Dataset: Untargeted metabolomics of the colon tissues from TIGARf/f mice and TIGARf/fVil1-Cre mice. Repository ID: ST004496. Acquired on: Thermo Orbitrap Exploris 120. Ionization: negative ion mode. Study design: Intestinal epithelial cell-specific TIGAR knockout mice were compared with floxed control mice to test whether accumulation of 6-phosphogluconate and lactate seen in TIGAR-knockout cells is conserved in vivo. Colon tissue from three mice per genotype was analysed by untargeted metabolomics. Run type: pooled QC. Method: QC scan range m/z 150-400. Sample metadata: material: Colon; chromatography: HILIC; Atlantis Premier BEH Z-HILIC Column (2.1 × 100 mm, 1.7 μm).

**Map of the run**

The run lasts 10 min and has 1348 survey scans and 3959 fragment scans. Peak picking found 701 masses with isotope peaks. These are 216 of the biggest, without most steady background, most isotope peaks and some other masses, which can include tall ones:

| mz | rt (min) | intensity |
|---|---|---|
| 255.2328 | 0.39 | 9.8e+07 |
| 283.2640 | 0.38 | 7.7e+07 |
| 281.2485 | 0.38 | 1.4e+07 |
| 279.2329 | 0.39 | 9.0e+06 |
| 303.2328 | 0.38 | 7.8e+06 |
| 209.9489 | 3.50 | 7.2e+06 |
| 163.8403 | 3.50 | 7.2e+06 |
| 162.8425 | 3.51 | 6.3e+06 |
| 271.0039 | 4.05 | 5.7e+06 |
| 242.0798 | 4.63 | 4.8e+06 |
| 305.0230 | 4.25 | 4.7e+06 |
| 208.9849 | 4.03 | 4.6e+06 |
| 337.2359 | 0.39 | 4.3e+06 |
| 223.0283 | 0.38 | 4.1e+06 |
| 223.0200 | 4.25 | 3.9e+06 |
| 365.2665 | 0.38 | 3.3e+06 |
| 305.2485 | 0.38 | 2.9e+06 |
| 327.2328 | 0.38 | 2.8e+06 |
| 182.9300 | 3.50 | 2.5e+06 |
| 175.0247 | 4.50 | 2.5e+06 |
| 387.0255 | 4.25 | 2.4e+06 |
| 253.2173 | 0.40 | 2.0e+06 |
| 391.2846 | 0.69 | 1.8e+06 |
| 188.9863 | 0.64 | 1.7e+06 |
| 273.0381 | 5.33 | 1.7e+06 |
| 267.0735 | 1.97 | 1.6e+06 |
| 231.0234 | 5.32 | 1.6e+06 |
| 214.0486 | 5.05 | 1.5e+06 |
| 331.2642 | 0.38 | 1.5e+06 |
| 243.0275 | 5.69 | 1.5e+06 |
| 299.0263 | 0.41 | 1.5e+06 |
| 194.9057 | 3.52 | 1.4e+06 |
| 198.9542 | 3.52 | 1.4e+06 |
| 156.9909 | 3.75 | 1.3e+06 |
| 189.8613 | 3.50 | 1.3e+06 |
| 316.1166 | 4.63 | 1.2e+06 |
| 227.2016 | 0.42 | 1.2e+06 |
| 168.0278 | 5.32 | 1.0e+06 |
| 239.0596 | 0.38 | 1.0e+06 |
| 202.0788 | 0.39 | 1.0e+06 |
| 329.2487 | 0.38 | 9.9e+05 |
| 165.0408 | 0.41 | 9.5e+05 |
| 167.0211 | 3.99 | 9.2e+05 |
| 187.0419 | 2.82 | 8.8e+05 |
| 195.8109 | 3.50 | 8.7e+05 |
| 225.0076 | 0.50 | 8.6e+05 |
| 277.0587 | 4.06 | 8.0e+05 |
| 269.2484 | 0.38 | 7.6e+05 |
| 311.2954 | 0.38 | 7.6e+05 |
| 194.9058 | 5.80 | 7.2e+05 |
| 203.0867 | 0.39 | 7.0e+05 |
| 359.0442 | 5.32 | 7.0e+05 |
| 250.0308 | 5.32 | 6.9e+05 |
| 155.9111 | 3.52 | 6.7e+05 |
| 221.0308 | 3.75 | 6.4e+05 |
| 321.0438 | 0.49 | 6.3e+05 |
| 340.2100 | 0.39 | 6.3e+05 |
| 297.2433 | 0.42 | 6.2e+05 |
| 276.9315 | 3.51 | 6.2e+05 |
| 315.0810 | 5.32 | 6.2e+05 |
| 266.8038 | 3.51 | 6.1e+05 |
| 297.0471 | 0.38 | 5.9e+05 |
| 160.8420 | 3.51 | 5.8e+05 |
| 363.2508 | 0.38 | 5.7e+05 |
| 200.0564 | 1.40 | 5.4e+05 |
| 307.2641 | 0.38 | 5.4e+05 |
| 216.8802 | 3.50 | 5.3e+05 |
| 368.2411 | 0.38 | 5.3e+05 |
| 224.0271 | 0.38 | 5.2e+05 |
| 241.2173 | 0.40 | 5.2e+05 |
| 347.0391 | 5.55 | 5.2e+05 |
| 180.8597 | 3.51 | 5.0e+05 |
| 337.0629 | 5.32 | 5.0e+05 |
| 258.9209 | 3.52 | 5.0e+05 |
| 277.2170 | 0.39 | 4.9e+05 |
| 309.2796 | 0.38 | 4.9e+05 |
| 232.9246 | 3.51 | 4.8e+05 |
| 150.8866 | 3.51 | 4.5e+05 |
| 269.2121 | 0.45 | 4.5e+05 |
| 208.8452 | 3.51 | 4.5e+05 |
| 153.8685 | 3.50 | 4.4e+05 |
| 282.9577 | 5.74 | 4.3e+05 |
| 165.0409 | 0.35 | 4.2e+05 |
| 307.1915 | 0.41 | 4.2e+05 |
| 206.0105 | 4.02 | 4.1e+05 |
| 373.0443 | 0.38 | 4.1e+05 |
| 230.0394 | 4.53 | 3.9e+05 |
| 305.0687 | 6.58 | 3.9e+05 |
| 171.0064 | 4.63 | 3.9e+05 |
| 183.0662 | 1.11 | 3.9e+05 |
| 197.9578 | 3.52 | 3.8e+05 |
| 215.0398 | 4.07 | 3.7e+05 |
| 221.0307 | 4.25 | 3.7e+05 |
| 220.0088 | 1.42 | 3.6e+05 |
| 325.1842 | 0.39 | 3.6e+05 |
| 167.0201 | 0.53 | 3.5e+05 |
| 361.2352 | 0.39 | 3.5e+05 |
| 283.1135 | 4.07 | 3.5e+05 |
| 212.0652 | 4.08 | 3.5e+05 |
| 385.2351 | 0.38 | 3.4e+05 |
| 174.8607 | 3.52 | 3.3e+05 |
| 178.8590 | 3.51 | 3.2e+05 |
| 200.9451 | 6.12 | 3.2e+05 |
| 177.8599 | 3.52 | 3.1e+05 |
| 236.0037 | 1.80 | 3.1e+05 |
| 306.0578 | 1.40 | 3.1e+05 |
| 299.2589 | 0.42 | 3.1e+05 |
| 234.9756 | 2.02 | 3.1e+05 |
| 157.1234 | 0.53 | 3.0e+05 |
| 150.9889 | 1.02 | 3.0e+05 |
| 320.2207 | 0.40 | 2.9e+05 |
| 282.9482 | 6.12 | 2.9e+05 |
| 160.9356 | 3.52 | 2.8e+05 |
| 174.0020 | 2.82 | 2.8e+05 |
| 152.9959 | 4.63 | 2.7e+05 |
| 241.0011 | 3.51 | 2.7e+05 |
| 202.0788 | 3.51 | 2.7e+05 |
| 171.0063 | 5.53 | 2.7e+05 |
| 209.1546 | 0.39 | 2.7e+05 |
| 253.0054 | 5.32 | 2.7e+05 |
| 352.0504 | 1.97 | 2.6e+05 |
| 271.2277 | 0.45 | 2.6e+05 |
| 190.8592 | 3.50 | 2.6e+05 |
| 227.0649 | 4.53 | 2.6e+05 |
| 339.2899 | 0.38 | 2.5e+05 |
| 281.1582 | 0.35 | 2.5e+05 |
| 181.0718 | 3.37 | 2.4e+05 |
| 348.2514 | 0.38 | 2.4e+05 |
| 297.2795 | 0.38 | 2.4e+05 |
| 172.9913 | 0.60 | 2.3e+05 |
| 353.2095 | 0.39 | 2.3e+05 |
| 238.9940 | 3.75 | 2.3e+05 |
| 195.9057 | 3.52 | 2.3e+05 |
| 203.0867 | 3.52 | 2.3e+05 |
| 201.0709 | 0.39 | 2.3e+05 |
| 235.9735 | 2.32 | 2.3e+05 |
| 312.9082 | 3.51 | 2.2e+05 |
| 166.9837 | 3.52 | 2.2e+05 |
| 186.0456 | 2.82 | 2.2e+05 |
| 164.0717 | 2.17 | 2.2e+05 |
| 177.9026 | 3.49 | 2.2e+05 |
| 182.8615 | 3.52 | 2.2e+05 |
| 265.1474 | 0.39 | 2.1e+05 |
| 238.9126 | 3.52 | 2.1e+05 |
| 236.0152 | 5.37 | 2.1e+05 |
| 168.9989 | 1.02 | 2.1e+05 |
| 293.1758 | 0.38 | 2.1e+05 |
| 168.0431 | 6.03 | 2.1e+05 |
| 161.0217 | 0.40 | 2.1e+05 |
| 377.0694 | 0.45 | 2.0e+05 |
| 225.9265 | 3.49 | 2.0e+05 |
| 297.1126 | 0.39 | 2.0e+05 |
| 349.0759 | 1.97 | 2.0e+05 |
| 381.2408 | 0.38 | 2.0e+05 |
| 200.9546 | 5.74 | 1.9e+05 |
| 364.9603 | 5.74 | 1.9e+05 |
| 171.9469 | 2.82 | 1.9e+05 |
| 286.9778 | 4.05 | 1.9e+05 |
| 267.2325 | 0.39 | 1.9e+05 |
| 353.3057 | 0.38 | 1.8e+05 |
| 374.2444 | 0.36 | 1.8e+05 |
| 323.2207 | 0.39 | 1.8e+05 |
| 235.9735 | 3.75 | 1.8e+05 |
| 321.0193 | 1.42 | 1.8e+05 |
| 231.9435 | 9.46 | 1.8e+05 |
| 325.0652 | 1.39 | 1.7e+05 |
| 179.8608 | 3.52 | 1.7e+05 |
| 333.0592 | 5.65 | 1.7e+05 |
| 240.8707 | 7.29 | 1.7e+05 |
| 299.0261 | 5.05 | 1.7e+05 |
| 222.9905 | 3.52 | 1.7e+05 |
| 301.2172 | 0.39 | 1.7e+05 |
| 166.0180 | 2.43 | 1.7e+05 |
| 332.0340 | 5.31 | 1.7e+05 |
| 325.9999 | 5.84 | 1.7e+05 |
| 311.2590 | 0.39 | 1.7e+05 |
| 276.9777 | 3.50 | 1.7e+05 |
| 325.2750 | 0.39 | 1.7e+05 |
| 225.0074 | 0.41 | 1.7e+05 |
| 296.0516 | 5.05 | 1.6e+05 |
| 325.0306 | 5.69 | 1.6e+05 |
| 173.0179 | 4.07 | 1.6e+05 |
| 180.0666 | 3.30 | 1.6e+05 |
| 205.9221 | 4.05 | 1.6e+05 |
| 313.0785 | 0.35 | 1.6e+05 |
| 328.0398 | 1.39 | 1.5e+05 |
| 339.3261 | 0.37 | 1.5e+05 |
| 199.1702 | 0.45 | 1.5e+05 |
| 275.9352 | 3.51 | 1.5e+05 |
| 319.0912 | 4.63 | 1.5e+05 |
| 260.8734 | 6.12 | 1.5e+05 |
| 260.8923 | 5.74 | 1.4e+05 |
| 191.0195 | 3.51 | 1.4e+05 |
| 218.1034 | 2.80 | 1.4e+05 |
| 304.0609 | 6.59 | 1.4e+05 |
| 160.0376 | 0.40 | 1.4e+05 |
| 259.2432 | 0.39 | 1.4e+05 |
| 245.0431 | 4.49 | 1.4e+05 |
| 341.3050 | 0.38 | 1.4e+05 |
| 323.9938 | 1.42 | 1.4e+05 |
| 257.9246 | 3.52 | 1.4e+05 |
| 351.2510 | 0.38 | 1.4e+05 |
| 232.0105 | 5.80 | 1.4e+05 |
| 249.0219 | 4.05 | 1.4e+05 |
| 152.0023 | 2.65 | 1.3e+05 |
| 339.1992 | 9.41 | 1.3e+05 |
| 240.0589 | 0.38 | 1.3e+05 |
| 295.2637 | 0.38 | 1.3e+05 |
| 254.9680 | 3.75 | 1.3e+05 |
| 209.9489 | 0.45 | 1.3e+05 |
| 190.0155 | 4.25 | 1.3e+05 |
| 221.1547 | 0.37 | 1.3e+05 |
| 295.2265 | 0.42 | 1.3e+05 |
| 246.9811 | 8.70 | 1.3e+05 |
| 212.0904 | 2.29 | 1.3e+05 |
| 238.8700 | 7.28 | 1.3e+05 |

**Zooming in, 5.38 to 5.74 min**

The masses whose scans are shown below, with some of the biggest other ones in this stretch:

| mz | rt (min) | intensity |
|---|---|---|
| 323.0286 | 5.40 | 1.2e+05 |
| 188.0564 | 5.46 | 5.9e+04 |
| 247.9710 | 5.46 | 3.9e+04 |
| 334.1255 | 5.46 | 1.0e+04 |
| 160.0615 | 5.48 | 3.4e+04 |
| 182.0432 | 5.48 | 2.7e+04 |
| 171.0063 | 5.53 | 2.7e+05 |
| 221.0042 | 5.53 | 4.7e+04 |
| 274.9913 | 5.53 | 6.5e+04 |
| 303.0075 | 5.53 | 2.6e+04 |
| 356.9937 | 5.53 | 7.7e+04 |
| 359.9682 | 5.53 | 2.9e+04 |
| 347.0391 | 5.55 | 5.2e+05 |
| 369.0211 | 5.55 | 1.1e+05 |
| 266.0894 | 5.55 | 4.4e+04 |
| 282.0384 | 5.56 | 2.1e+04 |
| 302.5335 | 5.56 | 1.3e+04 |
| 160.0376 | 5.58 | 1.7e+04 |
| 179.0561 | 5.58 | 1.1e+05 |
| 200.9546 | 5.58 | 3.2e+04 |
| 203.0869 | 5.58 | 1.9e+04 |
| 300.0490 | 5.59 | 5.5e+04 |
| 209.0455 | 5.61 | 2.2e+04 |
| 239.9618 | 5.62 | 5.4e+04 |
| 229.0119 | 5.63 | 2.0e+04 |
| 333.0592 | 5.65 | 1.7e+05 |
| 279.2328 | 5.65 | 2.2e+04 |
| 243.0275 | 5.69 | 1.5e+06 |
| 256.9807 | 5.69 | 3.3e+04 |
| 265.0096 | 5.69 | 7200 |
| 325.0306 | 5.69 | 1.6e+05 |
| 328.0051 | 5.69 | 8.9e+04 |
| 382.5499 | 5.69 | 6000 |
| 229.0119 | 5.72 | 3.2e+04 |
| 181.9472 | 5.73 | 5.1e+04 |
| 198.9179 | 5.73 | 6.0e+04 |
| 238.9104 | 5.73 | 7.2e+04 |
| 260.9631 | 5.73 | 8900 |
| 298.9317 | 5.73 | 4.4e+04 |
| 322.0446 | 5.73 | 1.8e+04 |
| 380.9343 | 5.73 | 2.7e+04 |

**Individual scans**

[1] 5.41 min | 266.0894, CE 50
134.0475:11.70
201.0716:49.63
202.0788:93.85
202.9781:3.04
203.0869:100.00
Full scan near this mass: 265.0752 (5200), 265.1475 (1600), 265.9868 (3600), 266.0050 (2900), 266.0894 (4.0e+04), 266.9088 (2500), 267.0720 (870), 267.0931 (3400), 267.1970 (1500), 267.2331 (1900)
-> Best ion formula, uncertain: C10H12N5O4-. Some main peaks are unassigned, so the spectrum may be mixed.

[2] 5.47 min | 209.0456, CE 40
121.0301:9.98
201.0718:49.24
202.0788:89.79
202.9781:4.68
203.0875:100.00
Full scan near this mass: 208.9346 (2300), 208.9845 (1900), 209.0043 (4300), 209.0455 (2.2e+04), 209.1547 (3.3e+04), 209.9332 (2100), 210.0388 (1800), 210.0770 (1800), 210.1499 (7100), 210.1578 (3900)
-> Best ion formula, uncertain: C10H9O5-. Some main peaks are unassigned, so the spectrum may be mixed. The spectrum may be mixed.

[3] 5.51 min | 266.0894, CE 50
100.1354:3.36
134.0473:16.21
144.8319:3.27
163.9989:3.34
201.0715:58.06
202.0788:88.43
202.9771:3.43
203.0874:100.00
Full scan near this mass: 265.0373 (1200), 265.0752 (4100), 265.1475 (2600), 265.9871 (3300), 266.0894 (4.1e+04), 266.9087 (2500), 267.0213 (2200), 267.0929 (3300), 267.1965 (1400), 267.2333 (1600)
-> Best ion formula, uncertain: C10H12N5O4-. Some main peaks are unassigned, so the spectrum may be mixed.

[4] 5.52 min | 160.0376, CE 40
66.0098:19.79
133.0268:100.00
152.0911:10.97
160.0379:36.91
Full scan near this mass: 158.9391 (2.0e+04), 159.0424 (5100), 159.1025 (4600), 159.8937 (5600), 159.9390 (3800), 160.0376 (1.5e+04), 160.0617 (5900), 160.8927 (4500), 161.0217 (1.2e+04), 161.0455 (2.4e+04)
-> C5H2N7-; most likely C5H3N7 as [M-H]-. No structure assigned.
Candidates for C5H3N7 [M-H]-, with the chance of each:
N#Cc1nnc2ncnn2c1N (0.32)
8-diazopurin-6-amine, [N-]=[N+]=C1N=c2ncnc(N)c2=N1 (0.07)
c1nc2nnc3[nH]cnc3n2n1 (0.04)
other (0.57)

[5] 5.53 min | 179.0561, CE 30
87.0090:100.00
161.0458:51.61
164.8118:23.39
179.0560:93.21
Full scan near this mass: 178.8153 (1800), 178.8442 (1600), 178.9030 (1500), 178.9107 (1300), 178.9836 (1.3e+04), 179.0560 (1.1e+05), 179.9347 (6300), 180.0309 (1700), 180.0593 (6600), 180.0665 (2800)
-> C6H11O6-; most likely C6H12O6 as [M-H]-. No structure assigned.
Candidates for C6H12O6 [M-H]-, with the chance of each:
myo-Inositol, OC1C(O)C(O)C(O)C(O)C1O (0.34)
other (0.66)
Peak formulas, by exact mass:
87.0090 C3H3O3- loss of C3H8O3
161.0458 C6H9O5- loss of H2O
179.0560 C6H11O6- precursor

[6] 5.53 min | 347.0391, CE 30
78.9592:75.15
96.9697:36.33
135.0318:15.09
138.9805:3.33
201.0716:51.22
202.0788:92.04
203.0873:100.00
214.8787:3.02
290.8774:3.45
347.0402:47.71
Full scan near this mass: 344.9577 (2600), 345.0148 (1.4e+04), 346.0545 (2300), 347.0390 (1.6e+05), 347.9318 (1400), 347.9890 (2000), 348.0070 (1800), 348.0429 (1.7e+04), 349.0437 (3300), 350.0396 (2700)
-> Tentatively Inosine-5'-monophosphate, O=c1nc[nH]c2c1ncn2C1OC(COP(=O)(O)O)C(O)C1O (C10H13N4O8P, [M-H]-). Some main peaks are unassigned, so the spectrum may be mixed.

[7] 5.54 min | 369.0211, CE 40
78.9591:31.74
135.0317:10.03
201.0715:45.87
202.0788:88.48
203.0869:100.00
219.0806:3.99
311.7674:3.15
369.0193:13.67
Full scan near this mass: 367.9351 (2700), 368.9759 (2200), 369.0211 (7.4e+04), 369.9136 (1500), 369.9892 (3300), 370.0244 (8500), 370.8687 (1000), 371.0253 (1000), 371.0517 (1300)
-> Elutes with scan 6, and the two masses fit one molecule, C10H13N4O8P, as [M-H]- there and [M+Na-2H]- here. The ion is then C10H11N4NaO8P-.

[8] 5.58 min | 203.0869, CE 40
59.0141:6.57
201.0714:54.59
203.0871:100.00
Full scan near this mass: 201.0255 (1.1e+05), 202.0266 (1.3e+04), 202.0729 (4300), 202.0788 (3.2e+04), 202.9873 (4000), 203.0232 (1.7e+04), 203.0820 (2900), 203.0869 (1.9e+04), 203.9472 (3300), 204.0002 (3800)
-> Best ion formula, uncertain: C16H11-. The spectrum may be mixed.

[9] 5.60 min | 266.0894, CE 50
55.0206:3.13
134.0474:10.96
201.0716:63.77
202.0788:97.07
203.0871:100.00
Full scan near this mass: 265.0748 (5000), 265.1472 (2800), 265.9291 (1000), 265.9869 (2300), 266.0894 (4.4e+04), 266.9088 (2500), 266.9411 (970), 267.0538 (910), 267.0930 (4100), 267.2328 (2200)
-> Best ion formula, uncertain: C10H12N5O4-. Some main peaks are unassigned, so the spectrum may be mixed.

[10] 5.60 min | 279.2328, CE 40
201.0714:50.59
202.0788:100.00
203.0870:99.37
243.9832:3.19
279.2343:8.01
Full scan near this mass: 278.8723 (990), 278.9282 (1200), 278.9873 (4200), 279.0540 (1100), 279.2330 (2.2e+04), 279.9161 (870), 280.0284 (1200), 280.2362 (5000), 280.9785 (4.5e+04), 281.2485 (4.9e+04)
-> Best ion formula, uncertain: C18H31O2-. Some main peaks are unassigned, so the spectrum may be mixed.

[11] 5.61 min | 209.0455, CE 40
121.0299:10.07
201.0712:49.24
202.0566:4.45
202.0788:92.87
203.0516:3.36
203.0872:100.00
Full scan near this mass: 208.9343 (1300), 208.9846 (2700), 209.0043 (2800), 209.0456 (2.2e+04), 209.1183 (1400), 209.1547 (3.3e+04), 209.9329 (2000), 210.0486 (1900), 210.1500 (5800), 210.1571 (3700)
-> C10H9O5-; most likely C10H10O5 as [M-H]-. No structure assigned. Some main peaks are unassigned, so the spectrum may be mixed. The spectrum may be mixed.

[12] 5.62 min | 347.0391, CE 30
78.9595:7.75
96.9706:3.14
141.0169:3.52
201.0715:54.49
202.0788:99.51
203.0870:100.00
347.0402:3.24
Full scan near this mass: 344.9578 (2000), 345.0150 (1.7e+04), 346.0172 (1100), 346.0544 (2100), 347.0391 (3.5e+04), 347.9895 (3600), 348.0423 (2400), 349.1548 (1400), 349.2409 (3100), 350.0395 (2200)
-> The ion is C10H12N4O8P-. This scan alone may not settle the call. Some main peaks are unassigned, so the spectrum may be mixed.

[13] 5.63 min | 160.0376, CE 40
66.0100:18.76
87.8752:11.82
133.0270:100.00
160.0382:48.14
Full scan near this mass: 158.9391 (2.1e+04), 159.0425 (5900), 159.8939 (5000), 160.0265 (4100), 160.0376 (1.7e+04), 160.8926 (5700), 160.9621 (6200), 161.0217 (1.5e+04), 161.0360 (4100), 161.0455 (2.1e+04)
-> C5H2N7-; most likely C5H3N7 as [M-H]-. No structure assigned.
Candidates for C5H3N7 [M-H]-, with the chance of each:
N#Cc1nnc2ncnn2c1N (0.28)
8-diazopurin-6-amine, [N-]=[N+]=C1N=c2ncnc(N)c2=N1 (0.08)
c1nc2nnc3[nH]cnc3n2n1 (0.05)
other (0.59)

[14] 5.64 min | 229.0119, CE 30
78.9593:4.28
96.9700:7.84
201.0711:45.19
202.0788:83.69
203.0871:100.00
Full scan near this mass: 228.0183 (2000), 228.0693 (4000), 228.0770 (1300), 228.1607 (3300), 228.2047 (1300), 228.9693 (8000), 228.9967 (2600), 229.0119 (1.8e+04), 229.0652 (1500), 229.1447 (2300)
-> The ion is C5H10O8P-. Some main peaks are unassigned, so the spectrum may be mixed.

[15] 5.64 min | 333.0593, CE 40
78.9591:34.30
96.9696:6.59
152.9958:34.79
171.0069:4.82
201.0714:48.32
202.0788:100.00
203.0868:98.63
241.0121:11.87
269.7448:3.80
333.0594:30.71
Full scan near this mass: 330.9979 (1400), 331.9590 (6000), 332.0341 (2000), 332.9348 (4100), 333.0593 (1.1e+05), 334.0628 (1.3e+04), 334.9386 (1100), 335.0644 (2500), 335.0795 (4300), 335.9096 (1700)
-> Neutral losses: C6H12O6 to 152.9958. Candidate ion formulas, none certain: C20H13O3S- 0.18.

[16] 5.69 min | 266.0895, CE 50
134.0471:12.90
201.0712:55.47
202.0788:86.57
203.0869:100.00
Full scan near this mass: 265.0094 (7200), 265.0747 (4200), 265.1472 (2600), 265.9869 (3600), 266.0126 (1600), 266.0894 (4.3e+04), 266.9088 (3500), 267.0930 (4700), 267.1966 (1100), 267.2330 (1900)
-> Best ion formula, uncertain: C10H12N5O4-. Some main peaks are unassigned, so the spectrum may be mixed.

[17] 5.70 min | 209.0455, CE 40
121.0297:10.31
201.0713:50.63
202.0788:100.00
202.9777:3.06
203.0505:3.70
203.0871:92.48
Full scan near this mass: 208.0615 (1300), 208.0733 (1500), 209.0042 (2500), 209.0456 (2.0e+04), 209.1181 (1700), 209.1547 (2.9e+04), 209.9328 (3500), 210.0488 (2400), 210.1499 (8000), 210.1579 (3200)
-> Best ion formula, uncertain: C10H9O5-. Some main peaks are unassigned, so the spectrum may be mixed. The spectrum may be mixed.

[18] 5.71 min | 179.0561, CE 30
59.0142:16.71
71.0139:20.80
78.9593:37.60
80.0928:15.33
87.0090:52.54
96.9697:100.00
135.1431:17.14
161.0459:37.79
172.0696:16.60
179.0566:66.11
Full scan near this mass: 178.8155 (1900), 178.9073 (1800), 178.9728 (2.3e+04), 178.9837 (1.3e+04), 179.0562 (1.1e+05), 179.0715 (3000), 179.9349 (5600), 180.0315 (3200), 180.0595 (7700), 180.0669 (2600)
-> The ion is C6H11O6-.

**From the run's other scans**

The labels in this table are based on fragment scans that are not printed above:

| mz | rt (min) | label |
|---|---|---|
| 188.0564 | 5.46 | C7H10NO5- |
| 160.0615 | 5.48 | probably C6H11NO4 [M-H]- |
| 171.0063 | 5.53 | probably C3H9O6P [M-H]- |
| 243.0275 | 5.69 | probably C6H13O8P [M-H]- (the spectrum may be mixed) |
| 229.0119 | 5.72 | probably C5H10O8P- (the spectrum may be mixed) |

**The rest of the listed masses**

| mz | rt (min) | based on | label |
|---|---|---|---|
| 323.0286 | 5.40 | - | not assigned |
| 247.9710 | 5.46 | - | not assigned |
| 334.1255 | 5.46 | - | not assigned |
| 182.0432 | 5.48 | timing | probably [M+Na-2H]- of the molecule that gives 160.0615 (C6H11NO4) |
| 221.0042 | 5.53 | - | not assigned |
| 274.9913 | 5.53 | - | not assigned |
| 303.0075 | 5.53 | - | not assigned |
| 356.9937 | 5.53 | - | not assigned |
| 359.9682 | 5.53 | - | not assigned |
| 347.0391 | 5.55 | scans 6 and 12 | tentatively Inosine-5'-monophosphate, C10H13N4O8P [M-H]- (the spectrum may be mixed) |
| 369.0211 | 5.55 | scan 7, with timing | probably [M+Na-2H]- of the molecule that gives 347.0391 (tentatively Inosine-5'-monophosphate) |
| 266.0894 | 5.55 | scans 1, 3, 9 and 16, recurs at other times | tentatively C10H12N5O4- (the spectrum may be mixed) (perhaps background, or a peak's tail) |
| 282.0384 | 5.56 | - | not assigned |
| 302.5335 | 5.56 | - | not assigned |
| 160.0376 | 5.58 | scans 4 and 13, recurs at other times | probably C5H3N7 [M-H]- (perhaps background, or a peak's tail) |
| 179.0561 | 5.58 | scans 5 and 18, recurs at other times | probably C6H12O6 [M-H]- (perhaps background, or a peak's tail) |
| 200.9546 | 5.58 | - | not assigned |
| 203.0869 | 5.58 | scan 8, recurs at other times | tentatively C16H11- (the spectrum may be mixed) (perhaps background, or a peak's tail) |
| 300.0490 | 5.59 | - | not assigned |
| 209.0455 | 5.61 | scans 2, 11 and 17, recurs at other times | probably C10H10O5 [M-H]- (the spectrum may be mixed) (perhaps background, or a peak's tail) |
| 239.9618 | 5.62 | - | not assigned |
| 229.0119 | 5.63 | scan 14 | probably C5H10O8P- (the spectrum may be mixed) |
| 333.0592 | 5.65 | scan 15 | not assigned |
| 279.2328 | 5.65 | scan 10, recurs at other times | tentatively C18H31O2- (the spectrum may be mixed) (perhaps background, or a peak's tail) |
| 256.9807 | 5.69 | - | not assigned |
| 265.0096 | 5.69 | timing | probably [M+Na-2H]- of the molecule that gives 243.0275 (C6H13O8P) |
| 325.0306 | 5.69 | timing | probably [M-H+CH3COONa]- of the molecule that gives 243.0275 (C6H13O8P) |
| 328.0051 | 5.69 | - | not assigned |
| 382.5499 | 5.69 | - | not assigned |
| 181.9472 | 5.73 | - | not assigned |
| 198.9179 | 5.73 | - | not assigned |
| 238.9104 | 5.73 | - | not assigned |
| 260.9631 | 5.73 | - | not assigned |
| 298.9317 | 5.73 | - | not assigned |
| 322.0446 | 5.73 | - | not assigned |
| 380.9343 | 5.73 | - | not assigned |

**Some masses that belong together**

- At 5.48 min, 2 masses probably come from one molecule, C6H11NO4: 160.0615 [M-H]- and 182.0432 [M+Na-2H]-.
- At 5.55 min, 2 masses probably come from one molecule, tentatively Inosine-5'-monophosphate (C10H13N4O8P): 347.0391 [M-H]- and 369.0211 [M+Na-2H]-.
- At 5.69 min, 3 masses probably come from one molecule, C6H13O8P: 243.0275 [M-H]-, 265.0096 [M+Na-2H]- and 325.0306 [M-H+CH3COONa]-.